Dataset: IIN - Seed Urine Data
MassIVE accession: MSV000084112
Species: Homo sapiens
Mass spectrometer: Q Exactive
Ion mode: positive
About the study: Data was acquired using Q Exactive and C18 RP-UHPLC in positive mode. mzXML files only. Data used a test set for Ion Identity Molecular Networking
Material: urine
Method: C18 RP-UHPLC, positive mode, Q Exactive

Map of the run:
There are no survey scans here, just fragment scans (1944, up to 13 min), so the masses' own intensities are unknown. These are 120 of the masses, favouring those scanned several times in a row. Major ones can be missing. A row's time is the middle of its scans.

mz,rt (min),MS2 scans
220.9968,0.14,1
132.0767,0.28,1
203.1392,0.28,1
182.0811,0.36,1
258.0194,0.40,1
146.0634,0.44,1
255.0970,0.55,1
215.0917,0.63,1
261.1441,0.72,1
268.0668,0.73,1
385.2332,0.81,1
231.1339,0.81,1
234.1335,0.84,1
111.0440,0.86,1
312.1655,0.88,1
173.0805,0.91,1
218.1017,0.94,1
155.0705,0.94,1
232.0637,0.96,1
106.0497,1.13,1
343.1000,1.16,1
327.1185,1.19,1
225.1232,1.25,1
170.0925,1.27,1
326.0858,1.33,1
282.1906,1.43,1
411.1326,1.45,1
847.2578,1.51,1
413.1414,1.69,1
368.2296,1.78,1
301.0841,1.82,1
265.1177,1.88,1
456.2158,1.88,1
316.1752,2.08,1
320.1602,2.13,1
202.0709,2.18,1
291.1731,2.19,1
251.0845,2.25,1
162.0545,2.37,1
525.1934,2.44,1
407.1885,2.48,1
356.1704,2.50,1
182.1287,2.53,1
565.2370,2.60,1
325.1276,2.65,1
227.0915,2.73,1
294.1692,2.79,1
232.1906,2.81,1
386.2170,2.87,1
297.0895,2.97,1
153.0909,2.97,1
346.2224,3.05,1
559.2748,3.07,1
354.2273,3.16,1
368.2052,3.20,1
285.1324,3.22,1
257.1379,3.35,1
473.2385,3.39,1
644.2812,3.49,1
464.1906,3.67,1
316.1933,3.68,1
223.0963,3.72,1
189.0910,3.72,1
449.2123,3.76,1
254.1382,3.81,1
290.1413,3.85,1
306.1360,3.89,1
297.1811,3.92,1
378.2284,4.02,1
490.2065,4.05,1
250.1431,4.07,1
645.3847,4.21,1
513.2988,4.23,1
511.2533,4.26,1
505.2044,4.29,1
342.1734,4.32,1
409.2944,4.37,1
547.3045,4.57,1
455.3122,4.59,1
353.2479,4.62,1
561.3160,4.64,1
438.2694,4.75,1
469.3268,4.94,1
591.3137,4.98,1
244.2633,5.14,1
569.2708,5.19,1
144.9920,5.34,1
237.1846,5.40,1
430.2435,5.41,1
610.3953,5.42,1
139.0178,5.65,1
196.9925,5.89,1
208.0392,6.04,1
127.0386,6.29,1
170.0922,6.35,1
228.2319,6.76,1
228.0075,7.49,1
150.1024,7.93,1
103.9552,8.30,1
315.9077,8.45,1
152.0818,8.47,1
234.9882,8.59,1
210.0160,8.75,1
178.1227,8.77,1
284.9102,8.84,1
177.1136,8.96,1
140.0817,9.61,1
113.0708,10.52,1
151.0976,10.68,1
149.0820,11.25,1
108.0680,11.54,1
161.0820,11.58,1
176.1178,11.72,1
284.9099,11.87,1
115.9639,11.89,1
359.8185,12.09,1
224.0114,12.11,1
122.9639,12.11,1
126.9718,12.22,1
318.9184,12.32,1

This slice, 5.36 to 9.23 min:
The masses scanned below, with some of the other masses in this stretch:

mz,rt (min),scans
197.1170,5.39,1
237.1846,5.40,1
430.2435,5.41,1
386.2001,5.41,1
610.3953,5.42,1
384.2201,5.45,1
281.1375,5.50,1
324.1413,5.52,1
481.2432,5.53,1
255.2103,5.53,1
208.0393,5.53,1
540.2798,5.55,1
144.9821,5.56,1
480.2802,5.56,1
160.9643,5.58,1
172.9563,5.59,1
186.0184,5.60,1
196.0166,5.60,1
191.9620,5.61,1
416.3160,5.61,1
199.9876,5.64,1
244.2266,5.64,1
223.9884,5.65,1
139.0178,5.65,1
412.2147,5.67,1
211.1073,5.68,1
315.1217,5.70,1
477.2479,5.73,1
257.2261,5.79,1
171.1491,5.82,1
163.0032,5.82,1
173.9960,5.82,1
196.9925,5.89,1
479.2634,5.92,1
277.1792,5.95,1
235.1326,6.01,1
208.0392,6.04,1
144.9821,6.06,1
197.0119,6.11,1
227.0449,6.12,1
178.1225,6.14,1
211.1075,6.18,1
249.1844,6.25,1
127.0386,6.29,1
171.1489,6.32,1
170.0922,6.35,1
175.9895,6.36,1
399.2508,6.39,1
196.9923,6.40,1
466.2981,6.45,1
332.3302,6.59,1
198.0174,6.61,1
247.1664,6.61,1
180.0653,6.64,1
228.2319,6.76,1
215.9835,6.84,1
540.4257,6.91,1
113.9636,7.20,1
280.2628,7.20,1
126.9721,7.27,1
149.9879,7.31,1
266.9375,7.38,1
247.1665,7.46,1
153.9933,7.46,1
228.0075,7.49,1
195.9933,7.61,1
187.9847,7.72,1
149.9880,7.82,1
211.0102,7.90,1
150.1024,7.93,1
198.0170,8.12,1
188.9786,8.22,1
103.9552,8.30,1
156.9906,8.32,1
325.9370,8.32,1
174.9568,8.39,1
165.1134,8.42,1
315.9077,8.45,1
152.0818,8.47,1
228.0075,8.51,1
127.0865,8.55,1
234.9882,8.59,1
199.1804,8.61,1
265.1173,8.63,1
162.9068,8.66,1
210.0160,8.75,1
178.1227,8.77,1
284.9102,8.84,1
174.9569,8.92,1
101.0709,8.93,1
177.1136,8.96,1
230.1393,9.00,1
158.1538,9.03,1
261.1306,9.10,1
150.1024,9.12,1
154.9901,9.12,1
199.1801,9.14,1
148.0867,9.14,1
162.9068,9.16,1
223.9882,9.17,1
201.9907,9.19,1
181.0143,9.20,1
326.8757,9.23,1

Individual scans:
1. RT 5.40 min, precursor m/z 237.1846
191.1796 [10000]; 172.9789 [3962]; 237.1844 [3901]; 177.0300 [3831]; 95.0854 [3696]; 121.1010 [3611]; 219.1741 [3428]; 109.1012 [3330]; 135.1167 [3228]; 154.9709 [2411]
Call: Likely formula C15H24O2 ([M+H]+, ion C15H25O2+). (p = 0.95).
Peak formulas, by exact mass: 95.0854 = C7H11+ (loss of C8H14O2); 109.1012 = C8H13+ (loss of C7H12O2); 121.1010 = C9H13+ (loss of C6H12O2); 135.1167 = C10H15+ (loss of C5H10O2); 191.1796 = C14H23+ (loss of CH2O2); 219.1741 = C15H23O+ (loss of H2O); 237.1844 = precursor
Possible structures for C15H24O2 [M+H]+ (probability): farnesoic acid, CC(C)=CCCC(C)=CCCC(C)=CC(=O)O 26%; Sanghuanglin, C=C1CCCC(C)(C)C1CCC(C)=CC(=O)O 6%; 3,5,6,10-tetramethylundeca-2,4,9-trienoic acid, CC(C)=CCCC(C)C(C)=CC(C)=CC(=O)O 4%; other 64%

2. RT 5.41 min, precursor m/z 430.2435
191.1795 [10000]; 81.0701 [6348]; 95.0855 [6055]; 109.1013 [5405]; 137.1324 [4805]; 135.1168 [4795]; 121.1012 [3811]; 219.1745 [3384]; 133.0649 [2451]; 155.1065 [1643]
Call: Likely formula C21H32O8 ([M+NH4]+, ion C21H36NO8+). (p = 0.95).
Peak formulas, by exact mass: 81.0701 = C6H9+; 95.0855 = C7H11+; 109.1013 = C8H13+; 121.1012 = C9H13+; 133.0649 = C9H9O+; 135.1168 = C10H15+; 137.1324 = C10H17+; 155.1065 = C9H15O2+; 191.1795 = C14H23+; 219.1745 = C15H23O+

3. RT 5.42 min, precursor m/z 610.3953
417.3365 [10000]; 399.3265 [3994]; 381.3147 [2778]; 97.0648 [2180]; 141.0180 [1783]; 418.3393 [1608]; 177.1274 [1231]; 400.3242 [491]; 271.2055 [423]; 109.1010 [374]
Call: Likely formula C33H52O9 ([M+NH4]+, ion C33H56NO9+). (p = 0.98).
Peak formulas, by exact mass: 97.0648 = C6H9O+; 141.0180 = C6H5O4+; 177.1274 = C12H17O+; 271.2055 = C19H27O+; 381.3147 = C27H41O+; 399.3265 = C27H43O2+; 417.3365 = C27H45O3+ (loss of C6H11NO6)

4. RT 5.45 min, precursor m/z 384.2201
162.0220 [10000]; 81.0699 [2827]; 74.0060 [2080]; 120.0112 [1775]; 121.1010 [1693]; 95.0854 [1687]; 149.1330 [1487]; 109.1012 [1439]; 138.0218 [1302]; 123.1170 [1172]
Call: The ion is C20H34NO4S+. (p = 0.98).
Peak formulas, by exact mass: 74.0060 = C2H4NS+; 81.0699 = C6H9+; 95.0854 = C7H11+; 109.1012 = C8H13+; 120.0112 = C3H6NO2S+; 121.1010 = C9H13+; 123.1170 = C9H15+; 138.0218 = C3H8NO3S+; 149.1330 = C11H17+; 162.0220 = C5H8NO3S+

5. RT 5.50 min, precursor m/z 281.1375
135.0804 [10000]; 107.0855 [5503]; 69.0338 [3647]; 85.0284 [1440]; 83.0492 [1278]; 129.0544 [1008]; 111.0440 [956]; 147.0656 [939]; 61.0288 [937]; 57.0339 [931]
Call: The ion is C15H21O5+. (p = 1.00).
Peak formulas, by exact mass: 57.0339 = C3H5O+; 61.0288 = C2H5O2+; 69.0338 = C4H5O+; 83.0492 = C5H7O+ (loss of C10H14O4); 85.0284 = C4H5O2+ (loss of C11H16O3); 107.0855 = C8H11+ (loss of C7H10O5); 111.0440 = C6H7O2+ (loss of C9H14O3); 129.0544 = C6H9O3+ (loss of C9H12O2); 135.0804 = C9H11O+ (loss of C6H10O4); 147.0656 = C6H11O4+ (loss of C9H10O)
Possible structures for C15H22O6 [M+H-H2O]+ (probability): Cc1ccc(C2OC(CO)C(O)C(C(O)CO)O2)cc1C 27%; Cc1ccc(C2OCC(O)C(C(O)C(O)CO)O2)cc1C 9%; Cc1ccc(C2OCC(O)C(C(O)C(O)CO)O2)c(C)c1 7%; other 57%

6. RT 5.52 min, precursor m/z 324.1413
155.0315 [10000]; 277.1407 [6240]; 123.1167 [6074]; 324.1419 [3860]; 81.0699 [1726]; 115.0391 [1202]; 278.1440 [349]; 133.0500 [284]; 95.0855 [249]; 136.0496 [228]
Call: Likely formula C14H23NO6 ([M+Na]+, ion C14H23NNaO6+). (p = 0.96).
Peak formulas, by exact mass: 81.0699 = C6H9+; 115.0391 = C5H7O3+; 123.1167 = C9H15+; 155.0315 = C5H8NaO4+ (loss of C9H15NO2); 324.1419 = precursor

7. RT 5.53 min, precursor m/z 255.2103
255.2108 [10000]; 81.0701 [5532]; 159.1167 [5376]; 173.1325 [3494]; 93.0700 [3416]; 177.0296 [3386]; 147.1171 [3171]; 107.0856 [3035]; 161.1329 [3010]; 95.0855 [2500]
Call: The ion is C19H27+. (p = 1.00).
Peak formulas, by exact mass: 81.0701 = C6H9+ (loss of C13H18); 93.0700 = C7H9+ (loss of C12H18); 95.0855 = C7H11+ (loss of C12H16); 107.0856 = C8H11+ (loss of C11H16); 147.1171 = C11H15+ (loss of C8H12); 159.1167 = C12H15+ (loss of C7H12); 161.1329 = C12H17+ (loss of C7H10); 173.1325 = C13H17+ (loss of C6H10); 255.2108 = precursor
Possible structures for C19H30O2 [M+H-2H2O]+ (probability): CC12C=CCC1C1C(O)CC3CC(O)CCC3(C)C1CC2 7%; CC12C=CC3C(CCC4CC(O)CCC43C)C1CCC2O 5%; Cetadiol, CC12CCC3C(CC=C4CC(O)CCC43C)C1CC(O)C2 3%; other 85%

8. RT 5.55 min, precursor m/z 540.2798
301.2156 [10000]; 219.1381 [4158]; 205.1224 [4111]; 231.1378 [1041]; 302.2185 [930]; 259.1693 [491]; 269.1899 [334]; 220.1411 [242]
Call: Likely formula C27H38O10 ([M+NH4]+, ion C27H42NO10+). (p = 0.98). Class: Prenol lipids.
Peak formulas, by exact mass: 205.1224 = C13H17O2+; 219.1381 = C14H19O2+; 231.1378 = C15H19O2+; 259.1693 = C17H23O2+; 301.2156 = C20H29O2+

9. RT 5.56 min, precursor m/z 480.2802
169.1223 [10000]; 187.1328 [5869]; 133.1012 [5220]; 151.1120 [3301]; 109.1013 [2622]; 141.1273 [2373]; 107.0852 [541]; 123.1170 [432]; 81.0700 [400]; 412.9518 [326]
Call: Likely formula C22H38O10 ([M+NH4]+, ion C22H42NO10+). (p = 0.96). Class: Fatty Acyls.
Peak formulas, by exact mass: 107.0852 = C8H11+; 109.1013 = C8H13+; 123.1170 = C9H15+; 133.1012 = C10H13+; 141.1273 = C9H17O+; 151.1120 = C10H15O+; 169.1223 = C10H17O2+; 187.1328 = C10H19O3+

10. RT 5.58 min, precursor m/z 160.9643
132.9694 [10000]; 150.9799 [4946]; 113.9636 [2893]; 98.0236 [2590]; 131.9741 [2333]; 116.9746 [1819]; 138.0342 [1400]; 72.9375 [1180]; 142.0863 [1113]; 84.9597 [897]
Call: Neutral losses: CO to 132.9694, CO2 to 116.9746.

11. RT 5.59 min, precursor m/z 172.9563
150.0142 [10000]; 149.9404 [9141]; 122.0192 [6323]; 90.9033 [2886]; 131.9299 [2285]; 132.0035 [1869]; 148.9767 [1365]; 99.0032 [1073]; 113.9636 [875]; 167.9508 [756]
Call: Probably not a sample metabolite as such: iron adduct ion, FeC4H6N2Cl+. This scan alone may not settle the call. (p = 0.89)

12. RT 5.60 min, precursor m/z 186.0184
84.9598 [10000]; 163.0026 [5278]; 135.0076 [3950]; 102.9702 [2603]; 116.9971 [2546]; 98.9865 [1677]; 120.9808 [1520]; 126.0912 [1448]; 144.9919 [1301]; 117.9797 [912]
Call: Reads as inorganic or metal-containing ion. This scan alone may not settle the call. (p = 0.78)

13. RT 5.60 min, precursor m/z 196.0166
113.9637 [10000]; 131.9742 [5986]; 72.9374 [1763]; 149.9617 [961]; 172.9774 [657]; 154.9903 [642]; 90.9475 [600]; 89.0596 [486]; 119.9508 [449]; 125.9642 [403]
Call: Reads as inorganic or metal-containing ion. (p = 0.80)

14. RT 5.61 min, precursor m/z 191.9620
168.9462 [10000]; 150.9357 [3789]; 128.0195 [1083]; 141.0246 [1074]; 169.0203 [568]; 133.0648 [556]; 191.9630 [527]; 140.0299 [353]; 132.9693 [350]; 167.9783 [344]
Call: Probably not a sample metabolite as such: iron adduct ion, FeC3H7N3OCl+. This scan alone may not settle the call. (p = 0.83)

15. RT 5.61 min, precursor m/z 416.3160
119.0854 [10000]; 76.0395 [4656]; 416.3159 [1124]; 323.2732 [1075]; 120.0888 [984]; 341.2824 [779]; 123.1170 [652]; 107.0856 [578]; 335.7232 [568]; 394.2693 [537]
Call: The ion is C26H42NO3+. (p = 1.00).
Peak formulas, by exact mass: 76.0395 = C2H6NO2+; 107.0856 = C8H11+; 119.0854 = C9H11+; 123.1170 = C9H15+; 323.2732 = C24H35+ (loss of C2H7NO3); 341.2824 = C24H37O+ (loss of C2H5NO2); 416.3159 = precursor

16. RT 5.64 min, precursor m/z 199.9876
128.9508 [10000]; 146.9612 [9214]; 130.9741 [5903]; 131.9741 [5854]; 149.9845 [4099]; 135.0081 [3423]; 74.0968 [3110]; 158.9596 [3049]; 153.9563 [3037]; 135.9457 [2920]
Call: Reads as inorganic or metal-containing ion. (p = 0.80)

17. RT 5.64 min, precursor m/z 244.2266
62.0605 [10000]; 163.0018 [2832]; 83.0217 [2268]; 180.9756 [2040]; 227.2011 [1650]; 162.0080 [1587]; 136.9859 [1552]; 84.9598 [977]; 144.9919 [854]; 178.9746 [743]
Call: [M+H]+ of NAE 12:0, C14H29NO2 (rule-based lipid annotation). The spectrum gives chain length, not branching or attachment site.
Peak formulas, by exact mass: 62.0605 = C2H8NO+ (loss of C12H22O); 227.2011 = C14H27O2+ (loss of NH3)

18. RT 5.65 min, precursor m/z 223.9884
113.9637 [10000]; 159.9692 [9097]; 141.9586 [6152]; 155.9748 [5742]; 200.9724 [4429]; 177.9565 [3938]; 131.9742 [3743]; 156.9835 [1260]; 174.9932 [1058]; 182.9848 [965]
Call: Reads as inorganic or metal-containing ion. (p = 0.80)

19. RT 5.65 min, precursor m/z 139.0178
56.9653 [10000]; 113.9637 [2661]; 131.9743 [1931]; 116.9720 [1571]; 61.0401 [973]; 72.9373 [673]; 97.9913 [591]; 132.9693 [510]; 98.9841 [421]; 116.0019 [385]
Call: Reads as inorganic or metal-containing ion. This scan alone may not settle the call. (p = 0.78)

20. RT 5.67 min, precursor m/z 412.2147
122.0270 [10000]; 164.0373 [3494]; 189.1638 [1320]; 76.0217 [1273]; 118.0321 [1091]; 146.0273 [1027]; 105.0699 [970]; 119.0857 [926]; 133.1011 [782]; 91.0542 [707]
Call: Likely formula C21H33NO5S ([M+H]+, ion C21H34NO5S+). (p = 0.93).
Peak formulas, by exact mass: 76.0217 = C2H6NS+; 91.0542 = C7H7+; 105.0699 = C8H9+; 118.0321 = C4H8NOS+; 119.0857 = C9H11+; 122.0270 = C3H8NO2S+; 133.1011 = C10H13+; 146.0273 = C5H8NO2S+; 164.0373 = C5H10NO3S+; 189.1638 = C14H21+
Possible structures for C21H33NO5S [M+H]+ (probability): CCCCCCCC=CC=CC=CC(CC(=O)O)SCC(NC(C)=O)C(=O)O (in silico) 14%; CCCCCC=CC=CC=CC(CCCC(=O)O)SCC(NC(C)=O)C(=O)O (in silico) 3%; other 83%

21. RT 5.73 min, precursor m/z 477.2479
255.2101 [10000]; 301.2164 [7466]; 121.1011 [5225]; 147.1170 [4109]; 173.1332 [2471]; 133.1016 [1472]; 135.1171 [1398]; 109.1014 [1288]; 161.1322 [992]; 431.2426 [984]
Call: The ion is C26H37O8+. (p = 0.96).
Peak formulas, by exact mass: 109.1014 = C8H13+; 121.1011 = C9H13+; 133.1016 = C10H13+; 135.1171 = C10H15+; 147.1170 = C11H15+; 161.1322 = C12H17+; 173.1332 = C13H17+; 255.2101 = C19H27+; 301.2164 = C20H29O2+ (loss of C6H8O6); 431.2426 = C25H35O6+ (loss of CH2O2)

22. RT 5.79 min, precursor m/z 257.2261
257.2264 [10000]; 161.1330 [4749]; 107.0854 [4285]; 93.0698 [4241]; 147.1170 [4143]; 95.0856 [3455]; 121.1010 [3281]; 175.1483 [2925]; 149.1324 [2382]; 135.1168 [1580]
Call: The ion is C19H29+. (p = 1.00).
Peak formulas, by exact mass: 93.0698 = C7H9+ (loss of C12H20); 95.0856 = C7H11+ (loss of C12H18); 107.0854 = C8H11+ (loss of C11H18); 121.1010 = C9H13+ (loss of C10H16); 135.1168 = C10H15+ (loss of C9H14); 147.1170 = C11H15+ (loss of C8H14); 149.1324 = C11H17+ (loss of C8H12); 161.1330 = C12H17+ (loss of C7H12); 175.1483 = C13H19+ (loss of C6H10); 257.2264 = precursor
Possible structures (probability): Androstane-3,17-diol, CC12CCC3C(CCC4CC(O)CCC43C)C1CCC2O as [M+H-2H2O]+ 8%; CC12CCCC1C1CC=C3CC(O)CCC3(C)C1CC2 as [M+H-H2O]+ 8%; CC12CCCC=C1CCC1C2CCC2(C)C(O)CCC12 as [M+H-H2O]+ 8%; other 76%

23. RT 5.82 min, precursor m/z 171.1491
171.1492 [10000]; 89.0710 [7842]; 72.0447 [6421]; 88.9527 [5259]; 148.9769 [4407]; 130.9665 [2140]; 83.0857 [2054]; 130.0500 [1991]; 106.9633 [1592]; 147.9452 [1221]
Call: The ion is C9H19N2O+. (p = 0.96).
Peak formulas, by exact mass: 72.0447 = C3H6NO+ (loss of C6H13N); 83.0857 = C6H11+ (loss of C3H8N2O); 89.0710 = C3H9N2O+ (loss of C6H10); 171.1492 = precursor
Possible structures for C9H18N2O [M+H]+ (probability): 3-Cyclohexyl-1,1-dimethylurea, CN(C)C(=O)NC1CCCCC1 37%; other 63%

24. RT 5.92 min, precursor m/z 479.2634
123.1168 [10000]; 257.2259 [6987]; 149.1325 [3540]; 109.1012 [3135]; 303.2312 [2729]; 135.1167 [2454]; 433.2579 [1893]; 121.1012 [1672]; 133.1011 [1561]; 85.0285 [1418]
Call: The ion is C26H39O8+. (p = 0.99).
Peak formulas, by exact mass: 85.0285 = C4H5O2+; 109.1012 = C8H13+; 121.1012 = C9H13+; 123.1168 = C9H15+; 133.1011 = C10H13+; 135.1167 = C10H15+; 149.1325 = C11H17+; 257.2259 = C19H29+; 303.2312 = C20H31O2+ (loss of C6H8O6); 433.2579 = C25H37O6+ (loss of CH2O2)

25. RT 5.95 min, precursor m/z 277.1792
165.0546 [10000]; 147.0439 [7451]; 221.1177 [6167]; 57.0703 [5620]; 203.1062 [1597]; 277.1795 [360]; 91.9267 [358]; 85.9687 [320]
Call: The ion is C17H25O3+. (p = 1.00).
Peak formulas, by exact mass: 57.0703 = C4H9+; 147.0439 = C9H7O2+ (loss of C8H18O); 165.0546 = C9H9O3+ (loss of C8H16); 203.1062 = C13H15O2+ (loss of C4H10O); 221.1177 = C13H17O3+ (loss of C4H8); 277.1795 = precursor

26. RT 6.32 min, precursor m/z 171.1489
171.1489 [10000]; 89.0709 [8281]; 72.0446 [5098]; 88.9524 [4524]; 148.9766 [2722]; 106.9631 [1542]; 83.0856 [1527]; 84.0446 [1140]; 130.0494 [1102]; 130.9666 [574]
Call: The ion is C9H19N2O+. (p = 0.96).
Peak formulas, by exact mass: 72.0446 = C3H6NO+ (loss of C6H13N); 83.0856 = C6H11+ (loss of C3H8N2O); 84.0446 = C4H6NO+ (loss of C5H13N); 89.0709 = C3H9N2O+ (loss of C6H10); 171.1489 = precursor
Possible structures for C9H18N2O [M+H]+ (probability): 3-Cyclohexyl-1,1-dimethylurea, CN(C)C(=O)NC1CCCCC1 37%; other 63%

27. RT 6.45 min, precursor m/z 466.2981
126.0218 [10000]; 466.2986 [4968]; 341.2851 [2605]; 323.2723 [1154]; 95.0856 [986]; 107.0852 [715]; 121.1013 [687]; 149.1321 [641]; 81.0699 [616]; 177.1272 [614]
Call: The ion is C26H44NO4S+. (p = 1.00).
Peak formulas, by exact mass: 81.0699 = C6H9+; 95.0856 = C7H11+; 107.0852 = C8H11+; 121.1013 = C9H13+; 126.0218 = C2H8NO3S+; 149.1321 = C11H17+; 177.1272 = C12H17O+; 323.2723 = C24H35+; 341.2851 = C24H37O+ (loss of C2H7NO3S); 466.2986 = precursor

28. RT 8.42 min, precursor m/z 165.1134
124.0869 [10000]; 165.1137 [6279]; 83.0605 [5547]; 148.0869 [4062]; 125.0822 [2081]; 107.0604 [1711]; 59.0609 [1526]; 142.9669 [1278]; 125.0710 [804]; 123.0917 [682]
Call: The ion is C8H13N4+. (p = 1.00).
Peak formulas, by exact mass: 59.0609 = C2H7N2+ (loss of C6H6N2); 83.0605 = C4H7N2+ (loss of C4H6N2); 107.0604 = C6H7N2+ (loss of C2H6N2); 123.0917 = C7H11N2+ (loss of CH2N2); 124.0869 = C6H10N3+ (loss of C2H3N); 125.0822 = C5H9N4+ (loss of C3H4); 148.0869 = C8H10N3+ (loss of NH3); 165.1137 = precursor

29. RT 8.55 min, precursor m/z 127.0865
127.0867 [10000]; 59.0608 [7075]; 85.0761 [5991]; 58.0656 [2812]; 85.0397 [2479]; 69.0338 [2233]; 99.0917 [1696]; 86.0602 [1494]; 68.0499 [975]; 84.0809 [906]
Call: The ion is C6H11N2O+. (p = 1.00).
Peak formulas, by exact mass: 58.0656 = C3H8N+ (loss of C3H3NO); 59.0608 = C2H7N2+ (loss of C4H4O); 68.0499 = C4H6N+ (loss of C2H5NO); 69.0338 = C4H5O+ (loss of C2H6N2); 84.0809 = C5H10N+ (loss of HNCO); 85.0397 = C3H5N2O+ (loss of C3H6); 85.0761 = C4H9N2+ (loss of C2H2O); 86.0602 = C4H8NO+ (loss of C2H3N); 99.0917 = C5H11N2+ (loss of CO); 127.0867 = precursor

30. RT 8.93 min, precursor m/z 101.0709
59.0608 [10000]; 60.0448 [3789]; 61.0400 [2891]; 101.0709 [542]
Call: The ion is C4H9N2O+. (p = 1.00).
Peak formulas, by exact mass: 59.0608 = C2H7N2+ (loss of C2H2O); 60.0448 = C2H6NO+ (loss of C2H3N); 101.0709 = precursor

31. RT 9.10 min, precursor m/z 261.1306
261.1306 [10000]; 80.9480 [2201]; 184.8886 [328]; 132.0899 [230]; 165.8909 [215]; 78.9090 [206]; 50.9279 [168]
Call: Best ion formula, uncertain: C10H22NaO6+. Another ion of the same compound would help confirm this.

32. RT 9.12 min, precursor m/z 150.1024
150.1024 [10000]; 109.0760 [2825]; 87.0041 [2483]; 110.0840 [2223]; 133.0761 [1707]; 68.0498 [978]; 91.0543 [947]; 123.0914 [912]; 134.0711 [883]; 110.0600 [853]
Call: Best ion formula, uncertain: C8H12N3+. (p = 0.78).
Peak formulas, by exact mass: 68.0498 = C4H6N+ (loss of C4H6N2); 91.0543 = C7H7+ (loss of CH5N3); 109.0760 = C6H9N2+ (loss of C2H3N); 123.0914 = C7H11N2+ (loss of HCN); 133.0761 = C8H9N2+ (loss of NH3); 134.0711 = C7H8N3+ (loss of CH4); 150.1024 = precursor

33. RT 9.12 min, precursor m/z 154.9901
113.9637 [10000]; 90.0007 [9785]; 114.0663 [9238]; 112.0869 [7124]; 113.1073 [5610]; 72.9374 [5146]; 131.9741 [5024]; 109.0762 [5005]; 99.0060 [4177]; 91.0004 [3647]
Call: No annotation.

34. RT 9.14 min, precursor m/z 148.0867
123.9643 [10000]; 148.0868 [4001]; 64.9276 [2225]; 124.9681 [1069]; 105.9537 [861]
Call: Best ion formula, uncertain: C8H10N3+. Possibly formed in the source. Some main peaks are unassigned, so the spectrum may be mixed.

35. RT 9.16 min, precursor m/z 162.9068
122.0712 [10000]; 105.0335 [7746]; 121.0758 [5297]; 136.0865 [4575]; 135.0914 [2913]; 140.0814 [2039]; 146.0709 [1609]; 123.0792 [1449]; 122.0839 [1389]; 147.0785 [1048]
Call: Unassigned.

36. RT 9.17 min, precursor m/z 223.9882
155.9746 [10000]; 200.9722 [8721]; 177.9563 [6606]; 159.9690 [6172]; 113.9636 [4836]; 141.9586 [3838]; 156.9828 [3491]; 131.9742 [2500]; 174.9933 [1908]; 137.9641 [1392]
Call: Reads as inorganic or metal-containing ion. (p = 0.80)

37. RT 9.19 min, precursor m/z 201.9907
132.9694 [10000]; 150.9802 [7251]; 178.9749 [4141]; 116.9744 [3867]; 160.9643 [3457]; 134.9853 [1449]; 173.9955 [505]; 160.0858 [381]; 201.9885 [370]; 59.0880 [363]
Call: Reads as inorganic or metal-containing ion. (p = 0.80)

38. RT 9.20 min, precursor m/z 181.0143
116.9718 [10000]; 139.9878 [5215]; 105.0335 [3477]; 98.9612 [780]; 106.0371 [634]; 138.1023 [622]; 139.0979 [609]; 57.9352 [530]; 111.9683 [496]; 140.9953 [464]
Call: Reads as inorganic or metal-containing ion. (p = 0.80)

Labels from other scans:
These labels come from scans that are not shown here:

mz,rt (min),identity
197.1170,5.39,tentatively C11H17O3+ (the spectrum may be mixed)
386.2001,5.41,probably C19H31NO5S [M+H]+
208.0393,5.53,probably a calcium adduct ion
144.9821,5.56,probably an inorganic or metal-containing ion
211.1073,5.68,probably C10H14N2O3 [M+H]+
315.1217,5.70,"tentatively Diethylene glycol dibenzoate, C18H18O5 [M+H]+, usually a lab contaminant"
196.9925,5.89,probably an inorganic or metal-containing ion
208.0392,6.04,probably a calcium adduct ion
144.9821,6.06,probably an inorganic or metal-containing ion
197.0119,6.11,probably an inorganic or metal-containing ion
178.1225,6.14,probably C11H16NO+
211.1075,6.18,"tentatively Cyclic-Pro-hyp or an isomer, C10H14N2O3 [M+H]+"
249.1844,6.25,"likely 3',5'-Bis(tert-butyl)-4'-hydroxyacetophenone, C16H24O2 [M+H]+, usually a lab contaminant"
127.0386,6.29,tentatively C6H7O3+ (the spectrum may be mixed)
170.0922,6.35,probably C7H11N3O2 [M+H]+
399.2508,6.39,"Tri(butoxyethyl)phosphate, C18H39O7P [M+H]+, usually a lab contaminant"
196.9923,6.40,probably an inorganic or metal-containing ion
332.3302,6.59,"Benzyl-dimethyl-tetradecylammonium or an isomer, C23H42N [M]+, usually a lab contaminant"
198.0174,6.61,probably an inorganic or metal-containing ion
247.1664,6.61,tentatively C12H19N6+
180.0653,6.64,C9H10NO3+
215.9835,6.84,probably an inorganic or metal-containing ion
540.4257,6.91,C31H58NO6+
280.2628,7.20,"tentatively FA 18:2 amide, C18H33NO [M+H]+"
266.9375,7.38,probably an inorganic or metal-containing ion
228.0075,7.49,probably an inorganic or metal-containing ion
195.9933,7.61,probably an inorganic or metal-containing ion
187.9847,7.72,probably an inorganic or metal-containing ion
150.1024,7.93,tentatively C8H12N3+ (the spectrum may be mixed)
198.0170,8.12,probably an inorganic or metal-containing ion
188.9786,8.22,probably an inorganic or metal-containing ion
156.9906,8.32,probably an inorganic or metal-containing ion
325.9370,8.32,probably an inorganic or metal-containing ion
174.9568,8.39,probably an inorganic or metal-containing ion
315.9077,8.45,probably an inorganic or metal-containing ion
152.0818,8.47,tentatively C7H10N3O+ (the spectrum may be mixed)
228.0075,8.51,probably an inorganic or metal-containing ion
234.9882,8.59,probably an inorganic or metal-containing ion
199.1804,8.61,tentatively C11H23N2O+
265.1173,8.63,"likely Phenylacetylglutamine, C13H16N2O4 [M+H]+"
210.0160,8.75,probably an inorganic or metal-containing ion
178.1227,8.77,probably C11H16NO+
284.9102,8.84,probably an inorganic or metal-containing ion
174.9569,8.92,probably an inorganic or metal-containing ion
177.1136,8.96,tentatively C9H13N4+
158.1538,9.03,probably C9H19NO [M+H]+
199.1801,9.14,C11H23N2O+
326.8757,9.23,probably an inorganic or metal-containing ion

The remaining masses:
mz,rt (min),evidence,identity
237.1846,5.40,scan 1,probably C15H24O2 [M+H]+
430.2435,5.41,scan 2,probably C21H32O8 [M+NH4]+
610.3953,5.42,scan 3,probably C33H52O9 [M+NH4]+
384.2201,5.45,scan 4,C20H34NO4S+
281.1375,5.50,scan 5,C15H21O5+
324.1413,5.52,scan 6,probably C14H23NO6 [M+Na]+
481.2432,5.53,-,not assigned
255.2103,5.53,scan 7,C19H27+
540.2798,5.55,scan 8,probably C27H38O10 [M+NH4]+
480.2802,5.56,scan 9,probably C22H38O10 [M+NH4]+
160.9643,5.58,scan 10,not assigned
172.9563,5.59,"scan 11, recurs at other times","probably an iron adduct ion (perhaps background, or a peak's tail)"
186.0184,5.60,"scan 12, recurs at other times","probably an inorganic or metal-containing ion (perhaps background, or a peak's tail)"
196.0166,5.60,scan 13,probably an inorganic or metal-containing ion
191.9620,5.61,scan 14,probably an iron adduct ion
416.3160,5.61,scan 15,C26H42NO3+
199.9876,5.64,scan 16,probably an inorganic or metal-containing ion
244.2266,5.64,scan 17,"NAE 12:0, C14H29NO2 [M+H]+"
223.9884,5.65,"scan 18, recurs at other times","probably an inorganic or metal-containing ion (perhaps background, or a peak's tail)"
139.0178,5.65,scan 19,probably an inorganic or metal-containing ion
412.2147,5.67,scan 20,probably C21H33NO5S [M+H]+
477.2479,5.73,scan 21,C26H37O8+
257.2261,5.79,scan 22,C19H29+
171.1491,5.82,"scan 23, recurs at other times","C9H19N2O+ (perhaps background, or a peak's tail)"
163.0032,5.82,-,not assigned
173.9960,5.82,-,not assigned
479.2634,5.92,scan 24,C26H39O8+
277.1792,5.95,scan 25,C17H25O3+
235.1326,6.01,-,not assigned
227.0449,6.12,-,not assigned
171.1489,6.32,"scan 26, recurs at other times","C9H19N2O+ (perhaps background, or a peak's tail)"
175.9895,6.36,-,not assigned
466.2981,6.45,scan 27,C26H44NO4S+
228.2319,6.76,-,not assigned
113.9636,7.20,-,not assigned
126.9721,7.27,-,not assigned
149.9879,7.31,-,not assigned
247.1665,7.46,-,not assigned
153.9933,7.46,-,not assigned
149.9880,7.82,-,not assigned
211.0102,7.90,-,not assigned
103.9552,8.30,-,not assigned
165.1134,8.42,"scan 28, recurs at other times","C8H13N4+ (perhaps background, or a peak's tail)"
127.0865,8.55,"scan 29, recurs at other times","C6H11N2O+ (perhaps background, or a peak's tail)"
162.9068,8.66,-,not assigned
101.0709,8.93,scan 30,C4H9N2O+
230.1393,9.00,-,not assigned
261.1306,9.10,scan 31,tentatively C10H22NaO6+
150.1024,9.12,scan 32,tentatively C8H12N3+
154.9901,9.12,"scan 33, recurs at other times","not assigned (perhaps background, or a peak's tail)"
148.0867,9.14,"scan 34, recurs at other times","tentatively C8H10N3+ (the spectrum may be mixed) (perhaps background, or a peak's tail)"
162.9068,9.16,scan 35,not assigned
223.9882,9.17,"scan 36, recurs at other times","probably an inorganic or metal-containing ion (perhaps background, or a peak's tail)"
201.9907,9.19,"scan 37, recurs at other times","probably an inorganic or metal-containing ion (perhaps background, or a peak's tail)"
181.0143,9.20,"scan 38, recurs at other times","probably an inorganic or metal-containing ion (perhaps background, or a peak's tail)"